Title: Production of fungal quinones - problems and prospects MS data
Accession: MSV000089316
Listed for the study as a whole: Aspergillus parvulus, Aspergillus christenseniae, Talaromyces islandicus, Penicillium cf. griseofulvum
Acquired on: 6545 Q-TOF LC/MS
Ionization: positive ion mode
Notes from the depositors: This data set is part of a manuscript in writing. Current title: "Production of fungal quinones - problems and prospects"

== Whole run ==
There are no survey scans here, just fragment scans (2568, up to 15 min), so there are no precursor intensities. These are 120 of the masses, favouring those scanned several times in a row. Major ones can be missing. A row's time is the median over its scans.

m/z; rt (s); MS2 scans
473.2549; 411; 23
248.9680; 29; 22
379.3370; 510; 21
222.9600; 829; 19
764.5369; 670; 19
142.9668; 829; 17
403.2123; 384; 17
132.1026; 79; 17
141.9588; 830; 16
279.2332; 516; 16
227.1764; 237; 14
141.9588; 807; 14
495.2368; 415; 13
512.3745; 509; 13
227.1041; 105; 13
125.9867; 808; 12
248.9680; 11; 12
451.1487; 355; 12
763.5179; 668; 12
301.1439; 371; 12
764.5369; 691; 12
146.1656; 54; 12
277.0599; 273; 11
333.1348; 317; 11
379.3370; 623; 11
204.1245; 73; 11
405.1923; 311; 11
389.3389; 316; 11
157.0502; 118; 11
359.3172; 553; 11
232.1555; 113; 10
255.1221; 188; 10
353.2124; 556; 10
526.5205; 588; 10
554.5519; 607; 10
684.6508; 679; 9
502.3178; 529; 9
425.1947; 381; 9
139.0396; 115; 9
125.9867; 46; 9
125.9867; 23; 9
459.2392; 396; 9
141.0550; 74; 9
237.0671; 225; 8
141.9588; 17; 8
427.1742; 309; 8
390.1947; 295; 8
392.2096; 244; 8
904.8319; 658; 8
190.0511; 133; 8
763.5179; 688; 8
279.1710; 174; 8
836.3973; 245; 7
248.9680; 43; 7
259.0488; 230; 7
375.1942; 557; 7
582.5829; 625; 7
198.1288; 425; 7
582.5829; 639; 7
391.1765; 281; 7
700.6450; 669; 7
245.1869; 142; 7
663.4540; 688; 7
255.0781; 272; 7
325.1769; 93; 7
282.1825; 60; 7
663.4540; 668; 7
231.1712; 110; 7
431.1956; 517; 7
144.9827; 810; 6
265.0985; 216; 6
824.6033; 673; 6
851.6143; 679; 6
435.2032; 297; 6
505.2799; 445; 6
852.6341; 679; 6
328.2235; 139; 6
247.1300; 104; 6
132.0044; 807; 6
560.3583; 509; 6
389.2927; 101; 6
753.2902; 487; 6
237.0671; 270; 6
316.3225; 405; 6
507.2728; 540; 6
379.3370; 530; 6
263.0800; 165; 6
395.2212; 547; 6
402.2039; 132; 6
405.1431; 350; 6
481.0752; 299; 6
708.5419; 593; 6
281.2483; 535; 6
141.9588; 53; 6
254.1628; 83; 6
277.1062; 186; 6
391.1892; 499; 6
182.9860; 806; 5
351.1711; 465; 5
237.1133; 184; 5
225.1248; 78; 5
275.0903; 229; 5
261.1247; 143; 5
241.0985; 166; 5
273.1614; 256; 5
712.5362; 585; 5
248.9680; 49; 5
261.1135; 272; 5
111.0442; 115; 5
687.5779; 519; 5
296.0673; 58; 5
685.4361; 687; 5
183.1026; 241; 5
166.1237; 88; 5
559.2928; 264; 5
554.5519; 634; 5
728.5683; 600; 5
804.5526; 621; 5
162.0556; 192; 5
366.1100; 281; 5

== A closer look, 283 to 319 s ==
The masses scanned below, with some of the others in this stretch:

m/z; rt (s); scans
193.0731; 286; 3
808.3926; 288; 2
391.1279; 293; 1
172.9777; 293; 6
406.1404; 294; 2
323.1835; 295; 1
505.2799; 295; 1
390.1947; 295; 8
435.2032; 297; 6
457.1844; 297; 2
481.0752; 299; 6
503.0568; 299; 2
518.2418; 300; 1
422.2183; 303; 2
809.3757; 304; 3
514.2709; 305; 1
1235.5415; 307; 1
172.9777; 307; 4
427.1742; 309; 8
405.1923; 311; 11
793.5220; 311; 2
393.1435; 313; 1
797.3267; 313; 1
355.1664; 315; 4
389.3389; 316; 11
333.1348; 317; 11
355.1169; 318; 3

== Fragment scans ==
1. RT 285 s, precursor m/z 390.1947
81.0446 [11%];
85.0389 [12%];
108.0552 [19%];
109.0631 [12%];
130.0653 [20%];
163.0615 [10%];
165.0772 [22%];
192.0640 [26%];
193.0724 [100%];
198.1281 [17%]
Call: Neutral formula C22H23N5O2 ([M+H]+); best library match Roquefortine C, SMILES C=CC(C)(C)C12CC3C(=O)NC(=Cc4cnc[nH]4)C(=O)N3C1Nc1ccccc12. Alternative with the same formula: C=CC(C)(C)C12Cc3c(O)nc(Cc4c[nH]cn4)c(=O)n3C1Nc1ccccc12.
Peak formulas, by exact mass: m/z 81.0446 C4H5N2+; m/z 85.0389 C3H5N2O+; m/z 108.0552 C5H6N3+; m/z 109.0631 C5H7N3+•; m/z 130.0653 C9H8N+; m/z 163.0615 C7H7N4O+; m/z 165.0772 C7H9N4O+; m/z 192.0640 C8H8N4O2+•; m/z 193.0724 C8H9N4O2+; m/z 198.1281 C14H16N+

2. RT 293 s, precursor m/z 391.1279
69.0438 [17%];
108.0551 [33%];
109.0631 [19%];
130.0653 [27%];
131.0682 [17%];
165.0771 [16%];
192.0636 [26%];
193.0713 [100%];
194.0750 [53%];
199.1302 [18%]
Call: C20H20N2NaO5+; most likely C20H20N2O5 as [M+Na]+. No structure assigned. This ion alone may not settle the call.
Peak formulas, by exact mass: m/z 69.0438 C3H5N2+; m/z 109.0631 C5H10NaO+; m/z 130.0653 C9H8N+; m/z 165.0771 C9H11NO2+•

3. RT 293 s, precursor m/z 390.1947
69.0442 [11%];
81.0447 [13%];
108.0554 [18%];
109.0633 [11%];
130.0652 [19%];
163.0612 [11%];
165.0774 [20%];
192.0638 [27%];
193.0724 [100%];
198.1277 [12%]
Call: Neutral formula C22H23N5O2 ([M+H]+); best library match Roquefortine C, SMILES C=CC(C)(C)C12CC3C(=O)NC(=Cc4cnc[nH]4)C(=O)N3C1Nc1ccccc12. Ambiguous: C=CC(C)(C)C12Cc3c(O)nc(Cc4c[nH]cn4)c(=O)n3C1Nc1ccccc12 fits too. (Indoles and derivatives).
Peak formulas, by exact mass: m/z 69.0442 C3H5N2+; m/z 81.0447 C4H5N2+; m/z 108.0554 C5H6N3+; m/z 130.0652 C9H8N+; m/z 163.0612 C7H7N4O+; m/z 165.0774 C7H9N4O+; m/z 192.0638 C8H8N4O2+•; m/z 193.0724 C8H9N4O2+; m/z 198.1277 C14H16N+

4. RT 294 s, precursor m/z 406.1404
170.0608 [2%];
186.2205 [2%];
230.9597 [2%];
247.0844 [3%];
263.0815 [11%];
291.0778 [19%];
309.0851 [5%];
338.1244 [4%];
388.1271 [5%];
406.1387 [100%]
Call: Level 4: C20H18F3N3O3 | [M+H]+.
Peak formulas, by exact mass: m/z 247.0844 C16H11N2O+; m/z 291.0778 C17H10FN3O+•; m/z 309.0851 C15H12F3N2O2+; m/z 338.1244 C17H17F3N2O2+•; m/z 388.1271 C20H17F3N3O2+; m/z 406.1387 C20H19F3N3O3+ precursor

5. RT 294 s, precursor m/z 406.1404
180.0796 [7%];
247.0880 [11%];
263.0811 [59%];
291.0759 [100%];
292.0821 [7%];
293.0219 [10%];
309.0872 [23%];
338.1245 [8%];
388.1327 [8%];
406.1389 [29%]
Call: Ranked ion formulas (unconfirmed): C20H22F2N3O2S+, score 0.41; C20H25NO6P+, score 0.29; C22H20N3O5+, score 0.21.

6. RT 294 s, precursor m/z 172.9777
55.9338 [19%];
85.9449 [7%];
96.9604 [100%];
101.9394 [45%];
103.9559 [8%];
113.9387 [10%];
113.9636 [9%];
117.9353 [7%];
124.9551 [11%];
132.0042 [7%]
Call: Likely inorganic or metal-containing ion.

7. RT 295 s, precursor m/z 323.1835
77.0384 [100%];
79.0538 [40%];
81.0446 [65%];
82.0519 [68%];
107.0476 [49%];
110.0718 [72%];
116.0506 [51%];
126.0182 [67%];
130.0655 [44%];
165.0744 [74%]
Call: Best ion formula, uncertain: C16H28NaO5+. This ion alone may not settle the call. Some main peaks are unassigned, so the spectrum may be mixed.

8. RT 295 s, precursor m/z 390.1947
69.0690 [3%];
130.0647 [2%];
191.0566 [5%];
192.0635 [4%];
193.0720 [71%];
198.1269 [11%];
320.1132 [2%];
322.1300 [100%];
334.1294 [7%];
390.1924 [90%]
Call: Neutral formula C22H23N5O2 ([M+H]+); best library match Roquefortine C, SMILES C=CC(C)(C)C12CC3C(=O)NC(=Cc4cnc[nH]4)C(=O)N3C1Nc1ccccc12.
Peak formulas, by exact mass: m/z 130.0647 C9H8N+; m/z 191.0566 C8H7N4O2+; m/z 193.0720 C8H9N4O2+; m/z 198.1269 C14H16N+; m/z 320.1132 C17H14N5O2+; m/z 322.1300 C17H16N5O2+; m/z 334.1294 C18H16N5O2+; m/z 390.1924 C22H24N5O2+ precursor

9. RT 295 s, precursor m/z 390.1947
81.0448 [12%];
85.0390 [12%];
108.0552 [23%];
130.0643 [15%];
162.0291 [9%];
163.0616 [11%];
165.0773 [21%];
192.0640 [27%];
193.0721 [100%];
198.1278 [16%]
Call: Roquefortine C, C22H23N5O2, [M+H]+, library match (level 2). SMILES C=CC(C)(C)C12CC3C(=O)NC(=Cc4cnc[nH]4)C(=O)N3C1Nc1ccccc12 The isomer C=CC(C)(C)C12Cc3c(O)nc(Cc4c[nH]cn4)c(=O)n3C1Nc1ccccc12 fits about as well. Belongs to Organoheterocyclic compounds > Indoles and derivatives.
Peak formulas, by exact mass: m/z 81.0448 C4H5N2+; m/z 85.0390 C3H5N2O+; m/z 108.0552 C5H6N3+; m/z 130.0643 C9H8N+; m/z 162.0291 C7H4N3O2+; m/z 163.0616 C7H7N4O+; m/z 165.0773 C7H9N4O+; m/z 192.0640 C8H8N4O2+•; m/z 193.0721 C8H9N4O2+; m/z 198.1278 C14H16N+

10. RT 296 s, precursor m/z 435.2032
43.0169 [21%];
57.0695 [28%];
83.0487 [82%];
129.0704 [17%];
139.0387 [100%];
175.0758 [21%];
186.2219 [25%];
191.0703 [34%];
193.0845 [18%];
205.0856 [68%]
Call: C23H31O8+; most likely C23H30O8 as [M+H]+. No structure assigned.
Peak formulas, by exact mass: m/z 43.0169 C2H3O+; m/z 57.0695 C4H9+; m/z 83.0487 C5H7O+; m/z 129.0704 C10H9+; m/z 139.0387 C7H7O3+; m/z 175.0758 C11H11O2+; m/z 191.0703 C11H11O3+; m/z 193.0845 C11H13O3+; m/z 205.0856 C12H13O3+
Possible structures for C23H30O8 [M+H]+ (probability): Asteltoxin B, CCC1OC2OC(C3OC3C=CC=Cc3oc(=O)cc(OC)c3C)C(O)C2(C)C1(C)O 7%; CCC1OC2OC3C(O)C(C=CC=Cc4oc(=O)cc(OC)c4C)OC3C2(C)C1(C)O 7%; Aurovertin F, COc1cc(=O)oc(C=CC=CC=CC2OC3(C)C(C(C)O)OC(C)(C2O)C3O)c1C 4%; CCC1OC2(C)C(O)C(C3OC3C=CC=Cc3oc(=O)cc(OC)c3C)OC1(C)C2O (in silico) 3%; none of these 79%

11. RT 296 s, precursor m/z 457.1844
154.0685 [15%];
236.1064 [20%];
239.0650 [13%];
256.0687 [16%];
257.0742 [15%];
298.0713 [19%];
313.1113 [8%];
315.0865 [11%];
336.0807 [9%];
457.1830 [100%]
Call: Comes out with scan 10, and the two masses fit one molecule, C23H30O8, as [M+H]+ there and [M+Na]+ here. So this ion is probably C23H30NaO8+.

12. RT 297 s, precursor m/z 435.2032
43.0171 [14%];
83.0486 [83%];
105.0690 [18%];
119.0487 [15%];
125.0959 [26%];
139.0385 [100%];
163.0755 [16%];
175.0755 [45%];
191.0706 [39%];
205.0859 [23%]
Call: C23H31O8+; most likely C23H30O8 as [M+H]+. No structure assigned.
Peak formulas, by exact mass: m/z 43.0171 C2H3O+; m/z 83.0486 C5H7O+; m/z 105.0690 C8H9+; m/z 119.0487 C8H7O+; m/z 125.0959 C8H13O+; m/z 139.0385 C7H7O3+; m/z 163.0755 C10H11O2+; m/z 175.0755 C11H11O2+; m/z 191.0706 C11H11O3+; m/z 205.0859 C12H13O3+
Possible structures for C23H30O8 [M+H]+ (probability): Asteltoxin B, CCC1OC2OC(C3OC3C=CC=Cc3oc(=O)cc(OC)c3C)C(O)C2(C)C1(C)O 7%; CCC1OC2OC3C(O)C(C=CC=Cc4oc(=O)cc(OC)c4C)OC3C2(C)C1(C)O 7%; Aurovertin F, COc1cc(=O)oc(C=CC=CC=CC2OC3(C)C(C(C)O)OC(C)(C2O)C3O)c1C 4%; CCC1OC2(C)C(O)C(C3OC3C=CC=Cc3oc(=O)cc(OC)c3C)OC1(C)C2O (in silico) 3%; none of these 79%

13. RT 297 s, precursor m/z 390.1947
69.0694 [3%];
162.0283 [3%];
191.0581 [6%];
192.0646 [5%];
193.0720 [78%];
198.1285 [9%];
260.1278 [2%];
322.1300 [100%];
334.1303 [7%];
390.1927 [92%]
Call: [M+H]+ of Roquefortine C (C22H23N5O2); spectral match. C=CC(C)(C)C12CC3C(=O)NC(=Cc4cnc[nH]4)C(=O)N3C1Nc1ccccc12.
Peak formulas, by exact mass: m/z 193.0720 C8H9N4O2+; m/z 198.1285 C14H16N+; m/z 322.1300 C17H16N5O2+; m/z 334.1303 C18H16N5O2+; m/z 390.1927 C22H24N5O2+ precursor

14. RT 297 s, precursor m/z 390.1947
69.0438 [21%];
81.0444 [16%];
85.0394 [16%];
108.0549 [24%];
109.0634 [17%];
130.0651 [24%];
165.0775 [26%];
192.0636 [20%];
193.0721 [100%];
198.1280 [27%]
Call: [M+H]+ of Roquefortine C (C22H23N5O2); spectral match. C=CC(C)(C)C12CC3C(=O)NC(=Cc4cnc[nH]4)C(=O)N3C1Nc1ccccc12 The spectrum does not separate it from C=CC(C)(C)C12Cc3c(O)nc(Cc4c[nH]cn4)c(=O)n3C1Nc1ccccc12.
Peak formulas, by exact mass: m/z 69.0438 C3H5N2+; m/z 81.0444 C4H5N2+; m/z 85.0394 C3H5N2O+; m/z 108.0549 C5H6N3+; m/z 130.0651 C9H8N+; m/z 165.0775 C7H9N4O+; m/z 192.0636 C8H8N4O2+•; m/z 193.0721 C8H9N4O2+; m/z 198.1280 C14H16N+

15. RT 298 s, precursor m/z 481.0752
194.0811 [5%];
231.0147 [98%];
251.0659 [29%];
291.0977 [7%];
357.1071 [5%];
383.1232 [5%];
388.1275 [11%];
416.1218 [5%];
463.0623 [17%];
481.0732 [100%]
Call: C20H21N2O8S2+; most likely C20H20N2O8S2 as [M+H]+. No structure assigned.
Peak formulas, by exact mass: m/z 194.0811 C10H12NO3+; m/z 383.1232 C20H19N2O6+; m/z 388.1275 C19H20N2O7+•; m/z 463.0623 C20H19N2O7S2+; m/z 481.0732 C20H21N2O8S2+ precursor
Possible structures for C20H20N2O8S2 [M+H]+ (probability): Gliovirin, COc1ccc(C2SSC34CC56OC5C=CC(O)C6ON3C(=O)C2NC4=O)c(O)c1OC 32%; COc1ccc(C=C2NC(=O)C34CC5(O)C(O)C=CC(SS3)C5ON4C2=O)c(O)c1OC 8%; COc1cc(C2SSC34CC56OC5C=CC(O)C6ON3C(=O)C2N=C4O)cc(O)c1OC 6%; none of these 54%

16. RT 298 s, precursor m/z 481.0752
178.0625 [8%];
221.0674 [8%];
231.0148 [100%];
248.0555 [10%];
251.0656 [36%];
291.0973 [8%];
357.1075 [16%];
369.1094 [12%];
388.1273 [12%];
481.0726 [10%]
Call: C20H21N2O8S2+; most likely C20H20N2O8S2 as [M+H]+. No structure assigned.
Peak formulas, by exact mass: m/z 388.1273 C19H20N2O7+•; m/z 481.0726 C20H21N2O8S2+ precursor
Possible structures for C20H20N2O8S2 [M+H]+ (probability): Gliovirin, COc1ccc(C2SSC34CC56OC5C=CC(O)C6ON3C(=O)C2NC4=O)c(O)c1OC 32%; COc1ccc(C=C2NC(=O)C34CC5(O)C(O)C=CC(SS3)C5ON4C2=O)c(O)c1OC 8%; COc1cc(C2SSC34CC56OC5C=CC(O)C6ON3C(=O)C2N=C4O)cc(O)c1OC 6%; none of these 54%

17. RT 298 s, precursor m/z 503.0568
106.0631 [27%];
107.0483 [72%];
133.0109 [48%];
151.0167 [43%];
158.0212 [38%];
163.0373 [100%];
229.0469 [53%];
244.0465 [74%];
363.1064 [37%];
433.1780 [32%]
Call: Elutes with scan 15, and together they fit one molecule, C20H20N2O8S2, as [M+H]+ there and [M+Na]+ here. So this ion is probably C20H20N2NaO8S2+.
Peak formulas, by exact mass: m/z 106.0631 C5H9NNa+; m/z 107.0483 C7H7O+; m/z 158.0212 C7H5NNaO2+; m/z 163.0373 C9H7O3+

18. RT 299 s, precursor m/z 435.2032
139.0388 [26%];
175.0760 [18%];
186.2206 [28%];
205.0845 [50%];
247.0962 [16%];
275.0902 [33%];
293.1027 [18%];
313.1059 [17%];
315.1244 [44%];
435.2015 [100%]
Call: C23H31O8+; most likely C23H30O8 as [M+H]+. No structure assigned.
Peak formulas, by exact mass: m/z 139.0388 C7H7O3+; m/z 175.0760 C11H11O2+; m/z 205.0845 C12H13O3+; m/z 247.0962 C14H15O4+; m/z 275.0902 C15H15O5+; m/z 293.1027 C15H17O6+; m/z 435.2015 C23H31O8+ precursor
Possible structures for C23H30O8 [M+H]+ (probability): Asteltoxin B, CCC1OC2OC(C3OC3C=CC=Cc3oc(=O)cc(OC)c3C)C(O)C2(C)C1(C)O 18%; CCC1OC2OC3C(O)C(C=CC=Cc4oc(=O)cc(OC)c4C)OC3C2(C)C1(C)O 14%; CCC1OC2(C)C(O)C(C3OC3C=CC=Cc3oc(=O)cc(OC)c3C)OC1(C)C2O (in silico) 3%; none of these 65%

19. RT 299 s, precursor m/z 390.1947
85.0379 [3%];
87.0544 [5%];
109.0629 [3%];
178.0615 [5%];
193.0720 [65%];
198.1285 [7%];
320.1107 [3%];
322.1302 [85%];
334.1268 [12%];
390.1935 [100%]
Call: Roquefortine C, C22H23N5O2, [M+H]+, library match (level 2). SMILES C=CC(C)(C)C12CC3C(=O)NC(=Cc4cnc[nH]4)C(=O)N3C1Nc1ccccc12.
Peak formulas, by exact mass: m/z 193.0720 C8H9N4O2+; m/z 198.1285 C14H16N+; m/z 322.1302 C17H16N5O2+; m/z 334.1268 C18H16N5O2+; m/z 390.1935 C22H24N5O2+ precursor

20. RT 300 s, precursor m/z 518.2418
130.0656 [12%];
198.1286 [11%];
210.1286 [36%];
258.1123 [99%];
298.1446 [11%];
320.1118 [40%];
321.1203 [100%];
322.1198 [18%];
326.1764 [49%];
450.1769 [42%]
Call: Mass differences fit C5H8 to 450.1769. By mass alone: 130.0656 C9H8N+. Ranked ion formulas (unconfirmed): C27H36NO9+, score 0.26.

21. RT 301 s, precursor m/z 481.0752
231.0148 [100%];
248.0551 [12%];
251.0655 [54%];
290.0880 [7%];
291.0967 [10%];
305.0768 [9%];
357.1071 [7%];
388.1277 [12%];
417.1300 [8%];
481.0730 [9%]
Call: C20H21N2O8S2+; most likely C20H20N2O8S2 as [M+H]+. No structure assigned.
Peak formulas, by exact mass: m/z 290.0880 C11H16NO8+; m/z 388.1277 C19H20N2O7+•; m/z 417.1300 C20H21N2O8+; m/z 481.0730 C20H21N2O8S2+ precursor
Possible structures for C20H20N2O8S2 [M+H]+ (probability): Gliovirin, COc1ccc(C2SSC34CC56OC5C=CC(O)C6ON3C(=O)C2NC4=O)c(O)c1OC 32%; COc1ccc(C=C2NC(=O)C34CC5(O)C(O)C=CC(SS3)C5ON4C2=O)c(O)c1OC 8%; COc1cc(C2SSC34CC56OC5C=CC(O)C6ON3C(=O)C2N=C4O)cc(O)c1OC 6%; none of these 54%

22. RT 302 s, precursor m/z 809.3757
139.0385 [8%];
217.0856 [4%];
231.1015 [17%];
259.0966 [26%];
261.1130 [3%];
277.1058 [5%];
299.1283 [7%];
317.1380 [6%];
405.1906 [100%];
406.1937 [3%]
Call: Best ion formula, uncertain: C44H57O14+.
Peak formulas, by exact mass: m/z 139.0385 C7H7O3+; m/z 231.1015 C14H15O3+; m/z 259.0966 C15H15O4+; m/z 277.1058 C15H17O5+; m/z 299.1283 C18H19O4+; m/z 317.1380 C18H21O5+; m/z 405.1906 C22H29O7+

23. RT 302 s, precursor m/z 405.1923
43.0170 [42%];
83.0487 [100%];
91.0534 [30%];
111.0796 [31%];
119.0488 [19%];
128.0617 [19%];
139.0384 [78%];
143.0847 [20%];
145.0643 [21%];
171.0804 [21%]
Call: [M+H]+ of Asteltoxin C (C22H28O7); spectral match. COc1cc(=O)oc(C=CC=CC=CC2OC3OC(C)C(C)(O)C3(C)C2O)c1C.
Peak formulas, by exact mass: m/z 43.0170 C2H3O+; m/z 83.0487 C5H7O+; m/z 91.0534 C7H7+; m/z 111.0796 C7H11O+; m/z 119.0488 C8H7O+; m/z 128.0617 C10H8+•; m/z 139.0384 C7H7O3+; m/z 143.0847 C11H11+; m/z 145.0643 C10H9O+; m/z 171.0804 C12H11O+

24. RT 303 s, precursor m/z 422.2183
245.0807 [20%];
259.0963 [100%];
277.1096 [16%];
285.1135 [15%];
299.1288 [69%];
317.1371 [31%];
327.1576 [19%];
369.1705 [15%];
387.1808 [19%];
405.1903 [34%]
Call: C22H32NO7+; most likely C22H28O7 as [M+NH4]+. No structure assigned.
Peak formulas, by exact mass: m/z 245.0807 C14H13O4+; m/z 259.0963 C15H15O4+; m/z 317.1371 C18H21O5+; m/z 327.1576 C20H23O4+; m/z 369.1705 C22H25O5+; m/z 387.1808 C22H27O6+; m/z 405.1903 C22H29O7+
Possible structures for C22H28O7 [M+NH4]+ (probability): Asteltoxin C, COc1cc(=O)oc(C=CC=CC=CC2OC3OC(C)C(C)(O)C3(C)C2O)c1C 15%; CCCc1cc(=O)oc2c3c(c4c(c12)OC(C)(C)C(O)C4O)OC(C)C(C)C3O 5%; none of these 80%

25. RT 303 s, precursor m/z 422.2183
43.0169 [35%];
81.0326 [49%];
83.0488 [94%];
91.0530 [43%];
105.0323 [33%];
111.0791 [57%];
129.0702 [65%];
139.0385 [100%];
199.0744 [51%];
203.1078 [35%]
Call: [M+NH4]+ of C22H28O7; best candidate, uncertain: Asteltoxin C, COc1cc(=O)oc(C=CC=CC=CC2OC3OC(C)C(C)(O)C3(C)C2O)c1C.
Peak formulas, by exact mass: m/z 43.0169 C2H3O+; m/z 81.0326 C5H5O+; m/z 83.0488 C5H7O+; m/z 91.0530 C7H7+; m/z 105.0323 C7H5O+; m/z 111.0791 C7H11O+; m/z 129.0702 C10H9+; m/z 139.0385 C7H7O3+; m/z 199.0744 C13H11O2+
Possible structures for C22H28O7 [M+NH4]+ (probability): Asteltoxin C, COc1cc(=O)oc(C=CC=CC=CC2OC3OC(C)C(C)(O)C3(C)C2O)c1C 55%; COc1cc(C=CC=CC=CC2(C)OC3(C)C(C)OC(C)(C2O)C3O)oc(=O)c1 6%; none of these 39%

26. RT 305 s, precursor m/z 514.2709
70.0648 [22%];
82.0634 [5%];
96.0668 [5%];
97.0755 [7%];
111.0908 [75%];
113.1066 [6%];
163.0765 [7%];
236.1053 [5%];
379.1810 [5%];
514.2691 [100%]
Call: By mass alone: 113.1066 C6H13N2+, 111.0908 C6H11N2+, 97.0755 C5H9N2+, 70.0648 C4H8N+. Often a marker: 70.0648 (proline immonium); isomers are possible.

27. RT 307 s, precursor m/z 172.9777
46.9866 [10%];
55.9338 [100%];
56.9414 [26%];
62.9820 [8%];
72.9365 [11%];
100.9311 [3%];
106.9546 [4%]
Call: Likely inorganic or metal-containing ion.

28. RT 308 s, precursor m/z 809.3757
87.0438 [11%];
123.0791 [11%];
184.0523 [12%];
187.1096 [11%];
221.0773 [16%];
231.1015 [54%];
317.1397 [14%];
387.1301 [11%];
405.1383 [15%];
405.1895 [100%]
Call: Comes out with scan 25, and together they fit one molecule, C22H28O7, as [M+NH4]+ there and [2M+H]+ here. So this ion is probably C44H57O14+.
Peak formulas, by exact mass: m/z 87.0438 C4H7O2+; m/z 123.0791 C8H11O+; m/z 184.0523 C12H8O2+•; m/z 231.1015 C14H15O3+; m/z 317.1397 C18H21O5+; m/z 387.1301 C17H23O10+; m/z 405.1383 C17H25O11+; m/z 405.1895 C22H29O7+

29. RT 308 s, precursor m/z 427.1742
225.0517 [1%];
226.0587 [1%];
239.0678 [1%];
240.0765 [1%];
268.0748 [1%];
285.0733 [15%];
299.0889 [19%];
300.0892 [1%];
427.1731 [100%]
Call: Elutes with scan 23, and the two masses fit one molecule, C22H28O7, as [M+H]+ there and [M+Na]+ here. That would make the ion C22H28NaO7+.
Possible structures for C22H28O7 [M+Na]+ (probability): Asteltoxin C, COc1cc(=O)oc(C=CC=CC=CC2OC3OC(C)C(C)(O)C3(C)C2O)c1C 23%; none of these 77%

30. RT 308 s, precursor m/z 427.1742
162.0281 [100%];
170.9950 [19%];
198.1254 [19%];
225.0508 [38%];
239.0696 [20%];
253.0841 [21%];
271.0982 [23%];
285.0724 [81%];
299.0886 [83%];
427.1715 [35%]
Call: Appears at about the same time as scan 23, and the two masses fit one molecule, C22H28O7, as [M+H]+ there and [M+Na]+ here. [M+Na]+ of C22H28O7; best candidate, uncertain: Asteltoxin C, COc1cc(=O)oc(C=CC=CC=CC2OC3OC(C)C(C)(O)C3(C)C2O)c1C.
Peak formulas, by exact mass: m/z 162.0281 C7H7NaO3+•; m/z 225.0508 C12H10NaO3+; m/z 239.0696 C15H11O3+; m/z 285.0724 C14H14NaO5+; m/z 427.1715 C22H28NaO7+ precursor
Possible structures for C22H28O7 [M+Na]+ (probability): Asteltoxin C, COc1cc(=O)oc(C=CC=CC=CC2OC3OC(C)C(C)(O)C3(C)C2O)c1C 51%; none of these 49%

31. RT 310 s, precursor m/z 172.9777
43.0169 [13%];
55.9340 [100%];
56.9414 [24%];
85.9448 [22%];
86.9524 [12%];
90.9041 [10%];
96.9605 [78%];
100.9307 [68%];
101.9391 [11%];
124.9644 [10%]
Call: Likely inorganic or metal-containing ion.

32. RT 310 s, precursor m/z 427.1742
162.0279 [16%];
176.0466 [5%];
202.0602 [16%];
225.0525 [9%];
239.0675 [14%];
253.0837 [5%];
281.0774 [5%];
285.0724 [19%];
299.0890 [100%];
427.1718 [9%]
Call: Elutes with scan 23, and together they fit one molecule, C22H28O7, as [M+H]+ there and [M+Na]+ here. Likely Asteltoxin C, COc1cc(=O)oc(C=CC=CC=CC2OC3OC(C)C(C)(O)C3(C)C2O)c1C or a close isomer (C22H28O7, [M+Na]+). Likely class: Furofurans.
Peak formulas, by exact mass: m/z 162.0279 C7H7NaO3+•; m/z 202.0602 C10H11NaO3+•; m/z 239.0675 C13H12NaO3+; m/z 281.0774 C15H14NaO4+; m/z 285.0724 C14H14NaO5+; m/z 427.1718 C22H28NaO7+ precursor
Possible structures for C22H28O7 [M+Na]+ (probability): Asteltoxin C, COc1cc(=O)oc(C=CC=CC=CC2OC3OC(C)C(C)(O)C3(C)C2O)c1C 37%; none of these 63%

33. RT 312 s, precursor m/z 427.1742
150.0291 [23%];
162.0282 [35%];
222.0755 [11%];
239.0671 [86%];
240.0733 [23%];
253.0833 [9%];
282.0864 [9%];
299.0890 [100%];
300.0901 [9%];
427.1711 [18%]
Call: Elutes with scan 23, and together they fit one molecule, C22H28O7, as [M+H]+ there and [M+Na]+ here. Formula C22H28O7, ion [M+Na]+. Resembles Asteltoxin C (CC1(O)C(C)OC2OC(C=CC=CC=Cc3oc(=O)cc(OC)c3C)C(O)C21C) but not peak for peak; possibly an isomer. (Organoheterocyclic compounds > Furofurans).
Peak formulas, by exact mass: m/z 162.0282 C7H7NaO3+•; m/z 239.0671 C13H12NaO3+; m/z 427.1711 C22H28NaO7+ precursor

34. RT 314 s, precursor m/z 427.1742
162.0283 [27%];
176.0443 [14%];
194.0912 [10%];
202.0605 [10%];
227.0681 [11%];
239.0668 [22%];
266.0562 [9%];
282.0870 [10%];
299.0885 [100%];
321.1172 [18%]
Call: Elutes with scan 23, and together they fit one molecule, C22H28O7, as [M+H]+ there and [M+Na]+ here. [M+Na]+ of C22H28O7; best candidate, uncertain: Asteltoxin C, COc1cc(=O)oc(C=CC=CC=CC2OC3OC(C)C(C)(O)C3(C)C2O)c1C.
Peak formulas, by exact mass: m/z 162.0283 C7H7NaO3+•; m/z 176.0443 C8H9NaO3+•; m/z 239.0668 C13H12NaO3+; m/z 282.0870 C15H15NaO4+•
Possible structures for C22H28O7 [M+Na]+ (probability): Asteltoxin C, COc1cc(=O)oc(C=CC=CC=CC2OC3OC(C)C(C)(O)C3(C)C2O)c1C 61%; none of these 39%

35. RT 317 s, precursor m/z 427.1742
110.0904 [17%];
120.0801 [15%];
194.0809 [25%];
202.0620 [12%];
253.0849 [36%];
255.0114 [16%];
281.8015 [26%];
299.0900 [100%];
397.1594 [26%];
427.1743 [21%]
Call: This mass peaks at the same time as that of scan 23, and the two masses fit one molecule, C22H28O7, as [M+H]+ there and [M+Na]+ here. From this scan alone: Mass differences fit CH2O to 397.1594. By mass alone: 120.0801 C8H10N+.

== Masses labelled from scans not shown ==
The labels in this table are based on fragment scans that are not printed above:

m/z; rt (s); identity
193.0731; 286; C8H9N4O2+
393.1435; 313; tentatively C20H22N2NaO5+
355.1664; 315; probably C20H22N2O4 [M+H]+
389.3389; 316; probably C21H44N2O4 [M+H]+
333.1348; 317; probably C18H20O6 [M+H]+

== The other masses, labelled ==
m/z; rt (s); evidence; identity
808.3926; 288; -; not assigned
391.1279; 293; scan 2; probably C20H20N2O5 [M+Na]+
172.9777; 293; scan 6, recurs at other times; probably an inorganic or metal-containing ion (perhaps background, or a peak's tail)
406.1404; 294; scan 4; probably C20H18F3N3O3 [M+H]+
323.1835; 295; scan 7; tentatively C16H28NaO5+ (the spectrum may be mixed)
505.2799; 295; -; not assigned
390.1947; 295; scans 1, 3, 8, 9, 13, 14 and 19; putatively Roquefortine C or an isomer, C22H23N5O2 [M+H]+
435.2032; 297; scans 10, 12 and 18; probably C23H30O8 [M+H]+
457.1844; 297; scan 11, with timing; probably [M+Na]+ of the molecule that gives 435.2032 (C23H30O8)
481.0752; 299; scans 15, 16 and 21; probably C20H20N2O8S2 [M+H]+
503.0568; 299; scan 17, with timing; probably [M+Na]+ of the molecule that gives 481.0752 (C20H20N2O8S2)
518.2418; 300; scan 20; not assigned
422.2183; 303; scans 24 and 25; tentatively Asteltoxin C, C22H28O7 [M+NH4]+
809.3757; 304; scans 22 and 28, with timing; probably [2M+H]+ of the molecule that gives 422.2183 (tentatively Asteltoxin C)
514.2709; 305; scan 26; not assigned
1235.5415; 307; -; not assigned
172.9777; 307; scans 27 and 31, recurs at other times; probably an inorganic or metal-containing ion (perhaps background, or a peak's tail)
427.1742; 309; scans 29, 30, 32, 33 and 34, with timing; probably [M+Na]+ of the molecule that gives 405.1923 (putatively Asteltoxin C)
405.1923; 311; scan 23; putatively Asteltoxin C, C22H28O7 [M+H]+
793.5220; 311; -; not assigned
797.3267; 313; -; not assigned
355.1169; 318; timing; probably [M+Na]+ of the molecule that gives 333.1348 (C18H20O6)

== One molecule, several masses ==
- At 297 s, 2 masses probably come from one molecule, C23H30O8: 435.2032 [M+H]+ and 457.1844 [M+Na]+.
- At 299 s, 2 masses probably come from one molecule, C20H20N2O8S2: 481.0752 [M+H]+ and 503.0568 [M+Na]+.
- At 303 s, 2 masses probably come from one molecule, tentatively Asteltoxin C (C22H28O7): 422.2183 [M+NH4]+ and 809.3757 [2M+H]+.
- At 311 s, 2 masses probably come from one molecule, putatively Asteltoxin C (C22H28O7): 405.1923 [M+H]+ and 427.1742 [M+Na]+.
- At 317 s, 2 masses probably come from one molecule, C18H20O6: 333.1348 [M+H]+ and 355.1169 [M+Na]+.